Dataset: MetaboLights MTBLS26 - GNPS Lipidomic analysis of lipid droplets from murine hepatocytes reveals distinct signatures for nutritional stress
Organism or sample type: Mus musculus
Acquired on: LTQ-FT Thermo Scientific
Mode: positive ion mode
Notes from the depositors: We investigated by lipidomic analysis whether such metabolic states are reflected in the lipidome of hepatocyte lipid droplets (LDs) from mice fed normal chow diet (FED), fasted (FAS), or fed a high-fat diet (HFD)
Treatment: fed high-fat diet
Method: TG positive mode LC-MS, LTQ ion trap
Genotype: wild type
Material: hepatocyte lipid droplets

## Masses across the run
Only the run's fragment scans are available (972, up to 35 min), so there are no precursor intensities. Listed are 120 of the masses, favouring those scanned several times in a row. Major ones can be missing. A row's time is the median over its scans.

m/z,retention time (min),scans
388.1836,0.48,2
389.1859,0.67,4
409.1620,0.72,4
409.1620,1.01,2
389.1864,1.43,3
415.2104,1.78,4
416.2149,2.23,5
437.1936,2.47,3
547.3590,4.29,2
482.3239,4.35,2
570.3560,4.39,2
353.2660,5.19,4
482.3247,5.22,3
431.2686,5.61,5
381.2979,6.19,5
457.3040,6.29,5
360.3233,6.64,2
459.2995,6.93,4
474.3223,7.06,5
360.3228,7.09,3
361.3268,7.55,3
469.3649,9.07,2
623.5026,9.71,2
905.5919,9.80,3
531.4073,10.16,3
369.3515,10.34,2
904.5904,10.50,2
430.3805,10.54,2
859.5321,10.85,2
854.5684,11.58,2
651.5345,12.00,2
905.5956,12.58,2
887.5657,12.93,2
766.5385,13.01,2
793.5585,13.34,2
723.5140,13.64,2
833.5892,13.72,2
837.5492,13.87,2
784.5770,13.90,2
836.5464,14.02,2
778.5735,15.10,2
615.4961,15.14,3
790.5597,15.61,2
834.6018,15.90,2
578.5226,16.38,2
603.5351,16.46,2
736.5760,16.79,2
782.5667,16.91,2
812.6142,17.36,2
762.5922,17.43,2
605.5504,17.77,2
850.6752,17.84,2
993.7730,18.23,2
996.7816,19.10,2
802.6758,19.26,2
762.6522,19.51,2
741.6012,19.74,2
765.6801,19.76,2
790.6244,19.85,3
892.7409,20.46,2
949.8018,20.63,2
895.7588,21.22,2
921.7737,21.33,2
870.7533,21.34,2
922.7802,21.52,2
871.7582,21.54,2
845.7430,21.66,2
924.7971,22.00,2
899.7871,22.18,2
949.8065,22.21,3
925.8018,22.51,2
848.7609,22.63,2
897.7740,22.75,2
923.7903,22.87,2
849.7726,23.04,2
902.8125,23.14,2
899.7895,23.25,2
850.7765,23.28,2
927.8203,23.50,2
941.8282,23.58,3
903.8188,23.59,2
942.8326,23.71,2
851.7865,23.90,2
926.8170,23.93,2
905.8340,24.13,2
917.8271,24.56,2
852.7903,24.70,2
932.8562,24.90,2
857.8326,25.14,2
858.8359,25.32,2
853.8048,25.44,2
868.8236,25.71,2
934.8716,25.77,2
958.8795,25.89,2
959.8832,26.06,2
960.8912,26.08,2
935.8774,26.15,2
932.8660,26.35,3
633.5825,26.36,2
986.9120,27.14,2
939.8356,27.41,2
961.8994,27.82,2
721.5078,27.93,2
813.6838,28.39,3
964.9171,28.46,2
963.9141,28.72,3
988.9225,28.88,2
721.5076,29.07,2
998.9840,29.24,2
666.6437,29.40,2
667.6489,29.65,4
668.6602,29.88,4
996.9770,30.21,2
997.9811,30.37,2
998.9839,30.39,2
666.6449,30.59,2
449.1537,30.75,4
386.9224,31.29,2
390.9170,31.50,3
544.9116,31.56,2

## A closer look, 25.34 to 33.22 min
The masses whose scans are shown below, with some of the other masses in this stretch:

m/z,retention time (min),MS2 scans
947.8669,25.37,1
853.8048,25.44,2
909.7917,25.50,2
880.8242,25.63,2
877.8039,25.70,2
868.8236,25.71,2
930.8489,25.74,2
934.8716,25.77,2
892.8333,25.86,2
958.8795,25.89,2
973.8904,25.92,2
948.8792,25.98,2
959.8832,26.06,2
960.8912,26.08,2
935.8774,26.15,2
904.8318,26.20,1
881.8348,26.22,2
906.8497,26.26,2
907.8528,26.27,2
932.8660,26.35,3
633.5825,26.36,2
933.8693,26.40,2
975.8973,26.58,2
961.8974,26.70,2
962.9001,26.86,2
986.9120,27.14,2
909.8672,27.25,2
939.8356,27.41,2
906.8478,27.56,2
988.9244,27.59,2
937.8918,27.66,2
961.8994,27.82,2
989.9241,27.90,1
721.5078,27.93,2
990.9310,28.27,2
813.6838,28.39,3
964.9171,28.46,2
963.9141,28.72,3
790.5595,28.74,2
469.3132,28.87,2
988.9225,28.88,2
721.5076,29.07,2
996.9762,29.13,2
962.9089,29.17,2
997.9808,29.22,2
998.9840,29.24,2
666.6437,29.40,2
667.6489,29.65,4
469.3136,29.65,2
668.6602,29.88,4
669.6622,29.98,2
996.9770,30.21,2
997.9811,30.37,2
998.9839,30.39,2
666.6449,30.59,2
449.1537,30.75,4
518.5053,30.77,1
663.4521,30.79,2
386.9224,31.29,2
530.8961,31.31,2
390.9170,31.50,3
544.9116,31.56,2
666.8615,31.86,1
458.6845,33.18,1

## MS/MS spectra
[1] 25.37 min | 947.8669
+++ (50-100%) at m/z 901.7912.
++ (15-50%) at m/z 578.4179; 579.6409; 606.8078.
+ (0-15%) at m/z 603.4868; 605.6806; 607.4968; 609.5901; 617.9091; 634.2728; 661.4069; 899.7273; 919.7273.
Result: Tentative composition C59H115N2O6+. Another ion of the same compound would help confirm this. Much of the strong signal is not assigned to this ion.

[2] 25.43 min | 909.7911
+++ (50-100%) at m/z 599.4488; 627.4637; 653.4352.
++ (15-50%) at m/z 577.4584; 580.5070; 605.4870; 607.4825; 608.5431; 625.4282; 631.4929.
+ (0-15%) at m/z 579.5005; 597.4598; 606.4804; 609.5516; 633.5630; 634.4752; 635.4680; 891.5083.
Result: Tentative composition C59H105O6+.

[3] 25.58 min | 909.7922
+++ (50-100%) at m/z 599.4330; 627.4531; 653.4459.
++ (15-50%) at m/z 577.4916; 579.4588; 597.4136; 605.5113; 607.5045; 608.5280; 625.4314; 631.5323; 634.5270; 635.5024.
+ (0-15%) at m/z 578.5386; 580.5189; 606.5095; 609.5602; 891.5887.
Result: Tentative composition C59H105O6+. Another ion of the same compound would help confirm this. Much of the strong signal is not assigned to this ion.

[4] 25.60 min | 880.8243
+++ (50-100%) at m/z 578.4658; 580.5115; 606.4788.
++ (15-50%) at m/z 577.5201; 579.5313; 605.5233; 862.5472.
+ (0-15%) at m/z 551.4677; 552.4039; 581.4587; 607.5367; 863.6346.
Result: Tentative composition C55H108NO6+. The selected precursor is its M+2 isotope peak.

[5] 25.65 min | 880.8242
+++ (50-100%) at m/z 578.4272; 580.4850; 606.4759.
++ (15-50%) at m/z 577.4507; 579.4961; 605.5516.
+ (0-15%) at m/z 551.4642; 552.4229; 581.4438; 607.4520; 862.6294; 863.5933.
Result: Tentative composition C55H108NO6+. The selected precursor is its M+2 isotope peak.

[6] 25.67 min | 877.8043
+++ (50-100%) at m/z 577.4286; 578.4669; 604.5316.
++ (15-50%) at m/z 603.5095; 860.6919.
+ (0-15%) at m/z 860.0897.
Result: Tentative composition C55H106NO6+. The selected precursor is its M+1 isotope peak.

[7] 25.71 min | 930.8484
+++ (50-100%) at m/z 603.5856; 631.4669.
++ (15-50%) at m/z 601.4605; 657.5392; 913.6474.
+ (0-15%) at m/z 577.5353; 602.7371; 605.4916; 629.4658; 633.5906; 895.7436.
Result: Tentative composition C59H112NO6+. Much of the strong signal is not assigned to this ion.

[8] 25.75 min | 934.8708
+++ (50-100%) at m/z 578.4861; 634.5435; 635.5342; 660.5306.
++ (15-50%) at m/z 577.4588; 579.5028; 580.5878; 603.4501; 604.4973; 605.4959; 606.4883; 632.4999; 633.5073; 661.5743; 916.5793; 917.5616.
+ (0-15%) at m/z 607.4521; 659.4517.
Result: Tentative composition C59H114NO6+. The selected precursor is its M+2 isotope peak.

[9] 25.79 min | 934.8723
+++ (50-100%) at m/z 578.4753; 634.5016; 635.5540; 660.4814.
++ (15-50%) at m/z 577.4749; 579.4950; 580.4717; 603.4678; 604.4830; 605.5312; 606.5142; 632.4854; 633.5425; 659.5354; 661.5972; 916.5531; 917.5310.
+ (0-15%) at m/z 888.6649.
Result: Tentative composition C59H114NO6+. The selected precursor is its M+2 isotope peak.

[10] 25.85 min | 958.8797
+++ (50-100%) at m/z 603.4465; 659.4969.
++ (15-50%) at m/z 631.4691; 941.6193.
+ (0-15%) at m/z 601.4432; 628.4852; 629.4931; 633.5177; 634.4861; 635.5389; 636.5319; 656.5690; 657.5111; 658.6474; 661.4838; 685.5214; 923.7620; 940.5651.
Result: Tentative composition C61H116NO6+. Much of the strong signal is not assigned to this ion.

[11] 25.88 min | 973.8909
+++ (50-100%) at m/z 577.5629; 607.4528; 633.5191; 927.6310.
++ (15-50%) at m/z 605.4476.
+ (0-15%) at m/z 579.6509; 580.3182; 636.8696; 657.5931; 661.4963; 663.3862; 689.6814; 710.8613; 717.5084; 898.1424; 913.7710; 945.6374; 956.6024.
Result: Tentative composition C61H117N2O6+. Another ion of the same compound would help confirm this. Confidence 0.72.
Fragment ions:
  m/z 577.5629 C37H73N2O2+
  m/z 579.6509 C39H83N2+
  m/z 633.5191 C38H69N2O5+
  m/z 689.6814 C46H89O3+

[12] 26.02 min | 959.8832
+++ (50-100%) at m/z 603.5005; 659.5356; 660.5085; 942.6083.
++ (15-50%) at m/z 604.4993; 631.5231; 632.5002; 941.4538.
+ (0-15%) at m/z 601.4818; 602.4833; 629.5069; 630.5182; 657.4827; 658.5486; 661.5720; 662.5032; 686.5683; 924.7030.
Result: Tentative composition C61H116NO6+. The selected precursor is its M+1 isotope peak.

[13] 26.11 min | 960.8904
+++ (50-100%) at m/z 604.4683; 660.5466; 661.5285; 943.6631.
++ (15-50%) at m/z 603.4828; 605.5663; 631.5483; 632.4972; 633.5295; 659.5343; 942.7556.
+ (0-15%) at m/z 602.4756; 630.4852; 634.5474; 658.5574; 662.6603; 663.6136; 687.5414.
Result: Tentative composition C61H116NO6+. The selected precursor is its M+2 isotope peak.

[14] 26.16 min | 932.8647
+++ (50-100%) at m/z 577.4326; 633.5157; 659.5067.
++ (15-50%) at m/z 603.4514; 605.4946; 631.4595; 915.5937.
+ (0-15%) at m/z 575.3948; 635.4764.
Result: Tentative composition C59H114NO6+. This scan alone may not settle the call. Much of the strong signal is not assigned to this ion.

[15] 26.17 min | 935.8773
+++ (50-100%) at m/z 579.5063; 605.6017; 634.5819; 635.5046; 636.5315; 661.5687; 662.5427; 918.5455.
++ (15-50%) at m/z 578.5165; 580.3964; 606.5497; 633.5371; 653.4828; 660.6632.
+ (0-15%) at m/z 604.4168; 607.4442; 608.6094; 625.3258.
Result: Tentative composition C59H116NO6+. The selected precursor is its M+1 isotope peak.

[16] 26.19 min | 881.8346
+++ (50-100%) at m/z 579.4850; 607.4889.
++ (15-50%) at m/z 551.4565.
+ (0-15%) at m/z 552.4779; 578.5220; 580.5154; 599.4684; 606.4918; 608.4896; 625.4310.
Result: Tentative composition C55H110NO6+. The selected precursor is its M+1 isotope peak.

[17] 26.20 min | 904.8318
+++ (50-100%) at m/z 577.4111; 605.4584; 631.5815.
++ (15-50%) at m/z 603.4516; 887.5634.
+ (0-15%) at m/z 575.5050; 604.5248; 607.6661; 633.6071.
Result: Tentative composition C57H110NO6+. Much of the strong signal is not assigned to this ion.

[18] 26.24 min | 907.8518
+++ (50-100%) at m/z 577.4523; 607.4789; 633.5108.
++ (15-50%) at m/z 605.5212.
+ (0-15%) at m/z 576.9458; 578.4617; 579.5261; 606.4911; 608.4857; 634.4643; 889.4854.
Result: Tentative composition C57H112NO6+. The selected precursor is its M+1 isotope peak.

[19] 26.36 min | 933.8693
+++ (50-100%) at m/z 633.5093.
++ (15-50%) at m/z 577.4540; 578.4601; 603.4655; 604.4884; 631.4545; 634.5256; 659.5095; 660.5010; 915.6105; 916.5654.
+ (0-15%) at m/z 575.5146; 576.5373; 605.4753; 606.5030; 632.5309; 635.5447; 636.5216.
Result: Tentative composition C59H114NO6+. The selected precursor is its M+1 isotope peak.

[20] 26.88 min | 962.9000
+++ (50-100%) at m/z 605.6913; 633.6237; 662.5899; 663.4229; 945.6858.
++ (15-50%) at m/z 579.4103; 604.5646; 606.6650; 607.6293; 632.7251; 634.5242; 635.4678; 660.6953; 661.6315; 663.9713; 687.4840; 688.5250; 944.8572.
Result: Tentative composition C61H118NO6+. The selected precursor is its M+2 isotope peak. Confidence 0.60.

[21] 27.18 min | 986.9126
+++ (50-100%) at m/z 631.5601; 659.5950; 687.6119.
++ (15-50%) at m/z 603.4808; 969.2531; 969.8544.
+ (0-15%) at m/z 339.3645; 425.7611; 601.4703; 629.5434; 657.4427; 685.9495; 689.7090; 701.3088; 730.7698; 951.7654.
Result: Composition C63H120NO6+; not identified further. Confidence 1.00.
Fragment ions:
  m/z 631.5601 C41H75O4+
  m/z 659.5950 C43H79O4+

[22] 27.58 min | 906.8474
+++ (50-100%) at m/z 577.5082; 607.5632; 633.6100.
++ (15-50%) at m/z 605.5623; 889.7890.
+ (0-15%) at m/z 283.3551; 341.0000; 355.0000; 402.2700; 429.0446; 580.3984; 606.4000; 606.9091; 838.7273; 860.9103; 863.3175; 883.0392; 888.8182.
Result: Composition C57H112NO6+; not identified further. Confidence 0.93.
Fragment ions:
  m/z 607.5632 C39H75O4+

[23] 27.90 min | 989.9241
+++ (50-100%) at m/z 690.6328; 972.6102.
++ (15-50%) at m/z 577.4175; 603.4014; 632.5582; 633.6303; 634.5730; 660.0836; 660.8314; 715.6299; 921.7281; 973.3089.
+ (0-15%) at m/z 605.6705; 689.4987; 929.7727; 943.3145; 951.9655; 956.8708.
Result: Tentative composition C63H122NO6+. The selected precursor is its M+1 isotope peak.

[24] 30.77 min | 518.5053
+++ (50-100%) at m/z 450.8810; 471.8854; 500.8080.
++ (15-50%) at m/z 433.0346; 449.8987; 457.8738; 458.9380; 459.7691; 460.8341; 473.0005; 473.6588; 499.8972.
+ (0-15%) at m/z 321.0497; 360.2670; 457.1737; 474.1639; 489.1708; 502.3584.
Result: Reads as inorganic or metal-containing ion. Confidence 0.65.

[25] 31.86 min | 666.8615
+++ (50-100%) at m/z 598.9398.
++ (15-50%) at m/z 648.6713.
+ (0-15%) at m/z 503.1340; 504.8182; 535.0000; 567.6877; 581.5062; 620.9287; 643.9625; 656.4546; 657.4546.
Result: Reads as inorganic or metal-containing ion. Confidence 0.65.

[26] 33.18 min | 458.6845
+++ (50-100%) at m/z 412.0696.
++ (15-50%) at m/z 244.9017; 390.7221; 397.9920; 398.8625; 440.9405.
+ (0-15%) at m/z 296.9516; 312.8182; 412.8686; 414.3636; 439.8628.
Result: Reads as inorganic or metal-containing ion. Confidence 0.65.

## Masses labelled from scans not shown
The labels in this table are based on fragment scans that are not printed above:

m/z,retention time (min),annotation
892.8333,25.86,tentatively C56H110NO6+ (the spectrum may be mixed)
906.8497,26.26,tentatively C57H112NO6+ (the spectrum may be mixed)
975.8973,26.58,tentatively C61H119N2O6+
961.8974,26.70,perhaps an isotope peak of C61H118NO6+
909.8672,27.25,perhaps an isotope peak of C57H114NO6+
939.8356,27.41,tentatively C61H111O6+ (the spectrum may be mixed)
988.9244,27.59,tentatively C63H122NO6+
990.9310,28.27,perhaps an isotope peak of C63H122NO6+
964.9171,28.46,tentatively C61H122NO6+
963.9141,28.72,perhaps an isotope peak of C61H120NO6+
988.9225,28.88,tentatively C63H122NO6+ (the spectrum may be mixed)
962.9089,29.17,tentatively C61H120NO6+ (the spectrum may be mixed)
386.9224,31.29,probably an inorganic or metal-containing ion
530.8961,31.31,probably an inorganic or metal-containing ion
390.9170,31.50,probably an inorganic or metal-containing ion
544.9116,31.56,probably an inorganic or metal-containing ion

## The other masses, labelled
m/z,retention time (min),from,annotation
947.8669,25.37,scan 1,tentatively C59H115N2O6+ (the spectrum may be mixed)
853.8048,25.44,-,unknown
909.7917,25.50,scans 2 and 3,tentatively C59H105O6+
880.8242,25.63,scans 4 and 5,perhaps an isotope peak of C55H108NO6+
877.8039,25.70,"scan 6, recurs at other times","perhaps an isotope peak of C55H106NO6+ (perhaps background, or a peak's tail)"
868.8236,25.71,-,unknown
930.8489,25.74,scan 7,tentatively C59H112NO6+ (the spectrum may be mixed)
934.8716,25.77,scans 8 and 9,perhaps an isotope peak of C59H114NO6+
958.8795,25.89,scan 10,tentatively C61H116NO6+ (the spectrum may be mixed)
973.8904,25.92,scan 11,tentatively C61H117N2O6+
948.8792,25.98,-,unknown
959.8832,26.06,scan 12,perhaps an isotope peak of C61H116NO6+
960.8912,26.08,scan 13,perhaps an isotope peak of C61H116NO6+
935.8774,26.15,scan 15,perhaps an isotope peak of C59H116NO6+
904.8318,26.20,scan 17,tentatively C57H110NO6+ (the spectrum may be mixed)
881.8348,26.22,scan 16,perhaps an isotope peak of C55H110NO6+
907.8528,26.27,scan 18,perhaps an isotope peak of C57H112NO6+
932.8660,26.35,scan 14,tentatively C59H114NO6+ (the spectrum may be mixed)
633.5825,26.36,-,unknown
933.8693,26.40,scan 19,perhaps an isotope peak of C59H114NO6+
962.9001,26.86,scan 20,perhaps an isotope peak of C61H118NO6+
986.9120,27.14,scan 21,C63H120NO6+
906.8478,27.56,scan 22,C57H112NO6+
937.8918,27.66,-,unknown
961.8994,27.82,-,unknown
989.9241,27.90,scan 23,perhaps an isotope peak of C63H122NO6+
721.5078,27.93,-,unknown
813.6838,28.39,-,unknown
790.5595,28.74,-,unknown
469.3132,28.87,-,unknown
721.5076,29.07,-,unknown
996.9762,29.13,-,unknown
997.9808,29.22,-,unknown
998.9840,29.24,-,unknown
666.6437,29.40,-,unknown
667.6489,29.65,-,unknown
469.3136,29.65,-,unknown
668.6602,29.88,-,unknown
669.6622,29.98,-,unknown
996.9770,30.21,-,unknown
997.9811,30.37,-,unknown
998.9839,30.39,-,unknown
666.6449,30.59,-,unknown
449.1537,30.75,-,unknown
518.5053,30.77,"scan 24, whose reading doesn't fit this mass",unknown
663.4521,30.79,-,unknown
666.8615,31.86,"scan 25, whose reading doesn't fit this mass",unknown
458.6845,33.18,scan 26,probably an inorganic or metal-containing ion